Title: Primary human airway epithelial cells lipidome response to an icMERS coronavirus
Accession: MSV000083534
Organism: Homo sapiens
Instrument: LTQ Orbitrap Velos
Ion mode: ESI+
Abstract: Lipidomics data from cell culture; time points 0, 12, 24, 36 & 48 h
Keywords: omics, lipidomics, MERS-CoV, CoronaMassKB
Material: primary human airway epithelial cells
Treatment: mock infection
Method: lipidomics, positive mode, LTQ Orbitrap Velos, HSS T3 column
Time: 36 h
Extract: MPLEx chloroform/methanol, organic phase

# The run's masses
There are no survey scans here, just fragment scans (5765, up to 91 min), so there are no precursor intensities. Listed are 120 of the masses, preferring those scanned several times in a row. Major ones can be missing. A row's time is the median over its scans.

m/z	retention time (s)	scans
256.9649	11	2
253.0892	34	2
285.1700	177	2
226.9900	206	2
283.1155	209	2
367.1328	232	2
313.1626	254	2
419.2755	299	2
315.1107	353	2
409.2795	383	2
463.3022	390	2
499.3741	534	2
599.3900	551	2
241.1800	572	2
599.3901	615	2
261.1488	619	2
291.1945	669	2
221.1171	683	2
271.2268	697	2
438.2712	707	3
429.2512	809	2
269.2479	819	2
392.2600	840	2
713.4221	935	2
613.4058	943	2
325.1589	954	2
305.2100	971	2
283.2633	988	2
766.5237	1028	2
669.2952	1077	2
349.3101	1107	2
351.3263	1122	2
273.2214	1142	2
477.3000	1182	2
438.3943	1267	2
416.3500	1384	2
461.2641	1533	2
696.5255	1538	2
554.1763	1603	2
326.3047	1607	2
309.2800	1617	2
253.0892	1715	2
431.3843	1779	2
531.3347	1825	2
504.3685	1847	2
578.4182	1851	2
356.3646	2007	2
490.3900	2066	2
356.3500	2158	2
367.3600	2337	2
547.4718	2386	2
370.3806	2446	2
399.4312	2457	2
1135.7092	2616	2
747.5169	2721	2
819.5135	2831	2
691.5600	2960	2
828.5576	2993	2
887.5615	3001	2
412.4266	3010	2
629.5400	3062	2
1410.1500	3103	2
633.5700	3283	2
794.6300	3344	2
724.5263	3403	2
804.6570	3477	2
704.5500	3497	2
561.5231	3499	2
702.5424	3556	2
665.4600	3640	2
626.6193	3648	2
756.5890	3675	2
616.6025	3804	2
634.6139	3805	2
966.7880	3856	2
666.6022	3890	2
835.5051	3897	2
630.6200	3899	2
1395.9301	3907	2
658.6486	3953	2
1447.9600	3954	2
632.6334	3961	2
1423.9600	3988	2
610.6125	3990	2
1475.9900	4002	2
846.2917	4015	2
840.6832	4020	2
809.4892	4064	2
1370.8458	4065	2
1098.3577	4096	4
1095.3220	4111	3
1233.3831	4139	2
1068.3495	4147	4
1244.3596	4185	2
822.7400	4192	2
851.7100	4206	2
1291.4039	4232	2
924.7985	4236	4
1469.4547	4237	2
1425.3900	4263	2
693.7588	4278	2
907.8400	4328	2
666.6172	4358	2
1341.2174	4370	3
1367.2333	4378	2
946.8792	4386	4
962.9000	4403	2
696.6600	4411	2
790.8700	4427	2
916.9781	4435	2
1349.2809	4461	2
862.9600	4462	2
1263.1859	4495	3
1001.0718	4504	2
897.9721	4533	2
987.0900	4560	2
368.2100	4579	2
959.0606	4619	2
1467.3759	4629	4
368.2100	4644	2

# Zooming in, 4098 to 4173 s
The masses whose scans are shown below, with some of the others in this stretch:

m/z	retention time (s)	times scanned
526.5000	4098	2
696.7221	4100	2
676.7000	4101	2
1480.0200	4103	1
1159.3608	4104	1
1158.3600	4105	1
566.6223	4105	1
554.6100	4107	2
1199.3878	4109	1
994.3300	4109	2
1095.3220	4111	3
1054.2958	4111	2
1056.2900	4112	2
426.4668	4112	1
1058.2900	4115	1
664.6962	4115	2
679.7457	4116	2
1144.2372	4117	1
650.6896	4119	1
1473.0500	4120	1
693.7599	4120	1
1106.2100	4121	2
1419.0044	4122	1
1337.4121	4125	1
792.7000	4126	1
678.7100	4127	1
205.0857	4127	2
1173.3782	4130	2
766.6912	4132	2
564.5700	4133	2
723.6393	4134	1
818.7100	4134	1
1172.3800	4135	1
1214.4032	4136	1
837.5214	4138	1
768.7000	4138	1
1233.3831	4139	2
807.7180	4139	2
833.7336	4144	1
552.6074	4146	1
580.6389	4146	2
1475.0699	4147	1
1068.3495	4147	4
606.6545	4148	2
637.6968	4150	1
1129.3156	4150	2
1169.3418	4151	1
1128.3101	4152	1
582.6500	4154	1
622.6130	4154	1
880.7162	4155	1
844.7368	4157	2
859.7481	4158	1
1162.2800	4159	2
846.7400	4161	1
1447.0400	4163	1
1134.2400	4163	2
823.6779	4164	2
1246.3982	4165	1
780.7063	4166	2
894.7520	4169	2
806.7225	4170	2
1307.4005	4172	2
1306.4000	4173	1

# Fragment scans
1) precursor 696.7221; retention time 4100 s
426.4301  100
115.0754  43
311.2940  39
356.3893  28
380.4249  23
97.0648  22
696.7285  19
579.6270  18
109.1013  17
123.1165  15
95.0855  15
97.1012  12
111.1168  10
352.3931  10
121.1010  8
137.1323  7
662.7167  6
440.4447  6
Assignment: Candidate ion formulas, none certain: C45H94NO3+ 0.50. Under C45H94NO3+: peaks explained: 440.4447 C28H58NO2+, 426.4301 C27H56NO2+, 380.4249 C26H54N+, 356.3893 C23H50NO+, 352.3931 C24H50N+, 311.2940 C20H39O2+, 137.1323 C10H17+, 123.1165 C9H15+, 121.1010 C9H13+, 115.0754 C6H11O2+, 111.1168 C8H15+, 109.1013 C8H13+, 97.1012 C7H13+, 97.0648 C6H9O+, 95.0855 C7H11+.

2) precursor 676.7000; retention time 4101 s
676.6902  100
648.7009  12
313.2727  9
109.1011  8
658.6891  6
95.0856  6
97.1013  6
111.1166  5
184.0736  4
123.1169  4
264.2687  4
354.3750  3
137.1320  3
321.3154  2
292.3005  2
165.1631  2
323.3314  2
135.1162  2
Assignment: Losses from the precursor: H2O to 658.6891. Small ions: 137.1320 C10H17+, 123.1169 C9H15+, 111.1166 C8H15+, 109.1011 C8H13+, 97.1013 C7H13+, 95.0856 C7H11+.

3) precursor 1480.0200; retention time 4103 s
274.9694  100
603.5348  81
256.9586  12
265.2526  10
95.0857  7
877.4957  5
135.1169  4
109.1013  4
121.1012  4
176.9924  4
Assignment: Ion C81H150NaO17P2+, likely [M+Na]+ of C81H150O17P2; structure open. Class: Glycerophospholipids.
Peaks: 274.9694: C3H10NaO9P2+; 265.2526: C18H33O+; 256.9586: C3H8NaO8P2+; 135.1169: C10H15+; 109.1013: C8H13+; 95.0857: C7H11+

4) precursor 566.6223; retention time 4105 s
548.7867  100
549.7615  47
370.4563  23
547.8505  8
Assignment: Best ion formula, uncertain: C38H80NO+. This scan alone may not settle the call.

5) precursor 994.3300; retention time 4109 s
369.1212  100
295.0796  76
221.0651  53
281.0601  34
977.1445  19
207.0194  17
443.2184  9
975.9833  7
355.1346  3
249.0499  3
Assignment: Likely siloxane background ion. This scan alone may not settle the call.

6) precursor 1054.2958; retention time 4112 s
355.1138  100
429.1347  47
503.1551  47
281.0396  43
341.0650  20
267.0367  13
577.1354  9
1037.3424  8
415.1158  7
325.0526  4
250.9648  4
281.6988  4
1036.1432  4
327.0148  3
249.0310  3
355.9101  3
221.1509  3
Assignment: Likely siloxane background ion. This scan alone may not settle the call.

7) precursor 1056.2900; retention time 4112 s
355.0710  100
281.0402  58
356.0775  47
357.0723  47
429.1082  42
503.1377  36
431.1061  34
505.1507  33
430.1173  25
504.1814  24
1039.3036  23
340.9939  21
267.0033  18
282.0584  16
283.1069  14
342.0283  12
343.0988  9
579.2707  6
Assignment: Likely siloxane background ion. This scan alone may not settle the call.

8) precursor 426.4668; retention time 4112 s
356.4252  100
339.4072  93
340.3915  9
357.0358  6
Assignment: Best ion formula, uncertain: C28H60NO+.

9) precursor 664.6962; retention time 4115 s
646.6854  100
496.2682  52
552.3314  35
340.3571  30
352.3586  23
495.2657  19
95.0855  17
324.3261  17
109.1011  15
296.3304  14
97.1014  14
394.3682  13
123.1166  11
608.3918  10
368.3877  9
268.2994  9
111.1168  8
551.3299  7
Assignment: Ion C44H90NO2+, likely [M+H]+ of C44H89NO2; structure open.
Peaks: 646.6854: C44H88NO+ (H2O lost); 368.3877: C24H50NO+; 352.3586: C23H46NO+; 340.3571: C22H46NO+; 324.3261: C21H42NO+; 296.3304: C20H42N+; 268.2994: C18H38N+; 123.1166: C9H15+; 111.1168: C8H15+; 109.1011: C8H13+; 97.1014: C7H13+; 95.0855: C7H11+

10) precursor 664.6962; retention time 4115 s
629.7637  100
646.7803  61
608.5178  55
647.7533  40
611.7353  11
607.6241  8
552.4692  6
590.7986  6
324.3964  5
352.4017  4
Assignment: Composition C44H90NO2+; not identified further. This scan alone may not settle the call. Some main peaks are unassigned, so the spectrum may be mixed.

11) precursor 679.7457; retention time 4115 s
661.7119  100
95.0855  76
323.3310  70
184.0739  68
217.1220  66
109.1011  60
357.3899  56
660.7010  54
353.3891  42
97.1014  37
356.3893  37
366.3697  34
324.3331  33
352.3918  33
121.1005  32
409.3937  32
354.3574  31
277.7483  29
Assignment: Small ions: 109.1011 C8H13+, 97.1014 C7H13+, 95.0855 C7H11+.

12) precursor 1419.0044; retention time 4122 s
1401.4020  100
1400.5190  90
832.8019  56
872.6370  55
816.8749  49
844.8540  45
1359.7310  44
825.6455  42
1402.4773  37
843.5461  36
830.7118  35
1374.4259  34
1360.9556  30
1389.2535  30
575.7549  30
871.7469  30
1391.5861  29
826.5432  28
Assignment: Best ion formula, uncertain: C77H146NO17P2+.

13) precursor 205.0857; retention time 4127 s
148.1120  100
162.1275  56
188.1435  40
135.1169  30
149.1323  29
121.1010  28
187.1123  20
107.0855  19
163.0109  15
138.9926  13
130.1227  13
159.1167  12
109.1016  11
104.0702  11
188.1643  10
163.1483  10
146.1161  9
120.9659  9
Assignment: Best ion formula, uncertain: C12H13O3+. The call may need more than this one scan.

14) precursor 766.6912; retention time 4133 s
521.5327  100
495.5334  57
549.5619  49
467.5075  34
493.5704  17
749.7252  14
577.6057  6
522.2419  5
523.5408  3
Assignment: Composition C47H92NO6+; not identified further. Class: Glycerolipids. This scan alone may not settle the call.
Peaks: 549.5619: C37H73O2+; 521.5327: C35H69O2+; 493.5704: C35H73+

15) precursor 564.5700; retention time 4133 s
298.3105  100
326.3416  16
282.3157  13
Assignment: Composition C37H74NO2+; not identified further.
Peaks: 326.3416: C21H44NO+; 298.3105: C19H40NO+; 282.3157: C19H40N+

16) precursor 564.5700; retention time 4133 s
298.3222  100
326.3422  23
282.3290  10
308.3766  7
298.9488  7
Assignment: Composition C37H74NO2+; not identified further. This scan alone may not settle the call.
Peaks: 326.3422: C21H44NO+

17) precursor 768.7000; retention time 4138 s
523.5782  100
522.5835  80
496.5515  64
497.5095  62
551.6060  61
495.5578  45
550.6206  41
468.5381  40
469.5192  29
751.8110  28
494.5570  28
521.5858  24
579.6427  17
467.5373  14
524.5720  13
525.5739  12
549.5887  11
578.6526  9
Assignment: Best ion formula, uncertain: C47H92NO6+. The selected precursor is its M+2 isotope peak.

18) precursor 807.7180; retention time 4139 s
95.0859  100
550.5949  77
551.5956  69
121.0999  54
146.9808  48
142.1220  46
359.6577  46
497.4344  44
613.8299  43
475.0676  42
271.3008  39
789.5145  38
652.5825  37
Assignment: Best ion formula, uncertain: C49H95N2O6+. Another ion of the same compound would help confirm this.
Peaks: 652.5825: C40H78NO5+; 550.5949: C37H76NO+; 497.4344: C29H57N2O4+; 271.3008: C18H39O+; 146.9808: C3HNO6+•; 142.1220: C8H16NO+; 95.0859: C7H11+

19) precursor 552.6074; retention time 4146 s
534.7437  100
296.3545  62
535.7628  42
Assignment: Best ion formula, uncertain: C37H78NO+.

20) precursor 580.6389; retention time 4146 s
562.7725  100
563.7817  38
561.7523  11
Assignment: Best ion formula, uncertain: C39H82NO+.

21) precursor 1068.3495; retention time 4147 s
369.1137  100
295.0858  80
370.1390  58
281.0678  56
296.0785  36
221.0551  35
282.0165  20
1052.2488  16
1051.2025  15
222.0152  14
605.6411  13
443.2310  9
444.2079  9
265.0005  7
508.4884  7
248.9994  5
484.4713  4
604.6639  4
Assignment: Likely siloxane background ion. This scan alone may not settle the call.

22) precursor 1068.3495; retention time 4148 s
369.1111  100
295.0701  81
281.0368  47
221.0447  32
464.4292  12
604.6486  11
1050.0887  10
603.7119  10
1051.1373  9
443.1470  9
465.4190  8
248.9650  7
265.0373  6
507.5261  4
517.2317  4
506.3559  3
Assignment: Likely siloxane background ion. This scan alone may not settle the call.

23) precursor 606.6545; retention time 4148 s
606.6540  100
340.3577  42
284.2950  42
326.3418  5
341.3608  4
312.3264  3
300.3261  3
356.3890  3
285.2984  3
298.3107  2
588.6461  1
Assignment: Best ion formula, uncertain: C41H84NO+.
Peaks: 606.6540: C41H84NO+ (precursor); 356.3890: C23H50NO+; 340.3577: C22H46NO+; 326.3418: C21H44NO+; 312.3264: C20H42NO+; 300.3261: C19H42NO+; 298.3107: C19H40NO+; 284.2950: C18H38NO+
Possible structures for C41H83NO [M+H]+ (probability): 0.07 CCCCCCCCCCCCCCCCCCCCCC(=O)NCCCCCCCCCCCCCCCCCCC (in silico); 0.05 CCCCCCCCCCCCCCCCCCCCCCCNC(=O)CCCCCCCCCCCCCCCCC (in silico); 0.88 other

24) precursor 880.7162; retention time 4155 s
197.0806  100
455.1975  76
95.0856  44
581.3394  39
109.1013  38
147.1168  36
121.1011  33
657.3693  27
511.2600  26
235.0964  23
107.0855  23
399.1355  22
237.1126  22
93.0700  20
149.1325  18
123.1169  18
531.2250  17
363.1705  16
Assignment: Small ions: 149.1325 C11H17+, 147.1168 C11H15+, 123.1169 C9H15+, 121.1011 C9H13+, 109.1013 C8H13+, 107.0855 C8H11+, 95.0856 C7H11+, 93.0700 C7H9+.

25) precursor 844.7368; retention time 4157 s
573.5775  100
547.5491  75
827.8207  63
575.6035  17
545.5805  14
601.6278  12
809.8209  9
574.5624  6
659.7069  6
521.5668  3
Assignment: Composition C53H98NO6+; not identified further. This scan alone may not settle the call.

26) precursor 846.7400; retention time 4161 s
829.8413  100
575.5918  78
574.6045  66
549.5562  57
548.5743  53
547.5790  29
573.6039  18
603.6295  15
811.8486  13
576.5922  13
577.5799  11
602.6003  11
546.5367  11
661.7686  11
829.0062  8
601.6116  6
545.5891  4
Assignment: Best ion formula, uncertain: C53H98NO6+. The selected precursor is its M+2 isotope peak.

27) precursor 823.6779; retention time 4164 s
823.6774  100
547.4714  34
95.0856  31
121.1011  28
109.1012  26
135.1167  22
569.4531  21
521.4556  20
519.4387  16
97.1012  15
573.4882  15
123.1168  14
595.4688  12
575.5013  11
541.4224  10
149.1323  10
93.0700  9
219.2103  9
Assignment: Best ion formula, uncertain: C51H92NaO6+.
Peaks: 823.6774: C51H92NaO6+ (precursor); 595.4688: C37H64NaO4+; 219.2103: C16H27+; 149.1323: C11H17+; 135.1167: C10H15+; 123.1168: C9H15+; 121.1011: C9H13+; 109.1012: C8H13+; 97.1012: C7H13+; 95.0856: C7H11+; 93.0700: C7H9+

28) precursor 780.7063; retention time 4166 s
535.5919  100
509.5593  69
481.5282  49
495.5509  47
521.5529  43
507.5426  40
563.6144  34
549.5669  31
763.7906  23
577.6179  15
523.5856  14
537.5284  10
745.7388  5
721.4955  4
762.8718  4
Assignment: Composition C48H94NO6+; not identified further. This scan alone may not settle the call.

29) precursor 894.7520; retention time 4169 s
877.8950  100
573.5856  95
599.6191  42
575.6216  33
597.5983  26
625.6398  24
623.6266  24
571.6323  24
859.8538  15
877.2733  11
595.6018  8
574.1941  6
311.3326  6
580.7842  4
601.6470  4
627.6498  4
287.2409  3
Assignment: Best ion formula, uncertain: C57H100NO6+.

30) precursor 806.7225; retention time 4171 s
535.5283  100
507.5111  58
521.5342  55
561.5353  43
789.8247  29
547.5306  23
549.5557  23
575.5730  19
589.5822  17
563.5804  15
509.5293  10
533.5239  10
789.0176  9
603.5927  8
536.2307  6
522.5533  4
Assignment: Composition C50H96NO6+; not identified further. Class: Glycerolipids. This scan alone may not settle the call.
Peaks: 575.5730: C39H75O2+; 563.5804: C38H75O2+; 509.5293: C34H69O2+; 507.5111: C34H67O2+

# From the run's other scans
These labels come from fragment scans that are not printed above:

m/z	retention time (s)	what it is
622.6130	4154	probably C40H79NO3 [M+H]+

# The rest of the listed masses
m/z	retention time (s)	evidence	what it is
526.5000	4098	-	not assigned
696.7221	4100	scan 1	not assigned
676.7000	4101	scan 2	not assigned
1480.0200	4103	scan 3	probably C81H150O17P2 [M+Na]+
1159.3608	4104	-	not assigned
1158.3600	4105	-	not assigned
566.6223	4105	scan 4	tentatively C38H80NO+
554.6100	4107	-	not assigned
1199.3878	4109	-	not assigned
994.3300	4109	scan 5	probably a siloxane background ion
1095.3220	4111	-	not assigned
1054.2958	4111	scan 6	probably a siloxane background ion
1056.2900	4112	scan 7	probably a siloxane background ion
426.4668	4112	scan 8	tentatively C28H60NO+
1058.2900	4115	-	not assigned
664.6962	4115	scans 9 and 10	probably C44H89NO2 [M+H]+
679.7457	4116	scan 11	not assigned
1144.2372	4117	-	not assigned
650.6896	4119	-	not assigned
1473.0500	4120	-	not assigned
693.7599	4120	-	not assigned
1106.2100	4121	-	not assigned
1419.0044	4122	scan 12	tentatively C77H146NO17P2+
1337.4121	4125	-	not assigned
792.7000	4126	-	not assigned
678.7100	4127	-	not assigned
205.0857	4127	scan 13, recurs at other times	tentatively C12H13O3+ (perhaps background, or a peak's tail)
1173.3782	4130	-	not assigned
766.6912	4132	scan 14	probably C47H92NO6+
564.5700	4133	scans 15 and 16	C37H74NO2+
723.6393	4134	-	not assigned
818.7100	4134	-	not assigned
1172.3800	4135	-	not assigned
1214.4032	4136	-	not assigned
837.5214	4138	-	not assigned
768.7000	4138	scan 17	perhaps an isotope peak of C47H92NO6+
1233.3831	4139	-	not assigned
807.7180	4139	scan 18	tentatively C49H95N2O6+
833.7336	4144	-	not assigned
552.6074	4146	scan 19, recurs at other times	tentatively C37H78NO+ (perhaps background, or a peak's tail)
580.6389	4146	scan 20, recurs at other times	tentatively C39H82NO+ (perhaps background, or a peak's tail)
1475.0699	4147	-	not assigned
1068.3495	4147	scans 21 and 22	probably a siloxane background ion
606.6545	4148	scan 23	tentatively C41H84NO+
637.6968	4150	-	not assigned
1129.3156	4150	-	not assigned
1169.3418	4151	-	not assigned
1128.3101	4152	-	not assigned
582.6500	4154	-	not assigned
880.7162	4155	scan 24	not assigned
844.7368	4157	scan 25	probably C53H98NO6+
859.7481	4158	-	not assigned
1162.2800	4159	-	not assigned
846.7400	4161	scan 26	perhaps an isotope peak of C53H98NO6+
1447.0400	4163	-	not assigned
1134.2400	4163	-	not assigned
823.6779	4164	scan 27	tentatively C51H92NaO6+
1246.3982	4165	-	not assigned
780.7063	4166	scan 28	probably C48H94NO6+
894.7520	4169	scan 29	tentatively C57H100NO6+
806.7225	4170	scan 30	probably C50H96NO6+
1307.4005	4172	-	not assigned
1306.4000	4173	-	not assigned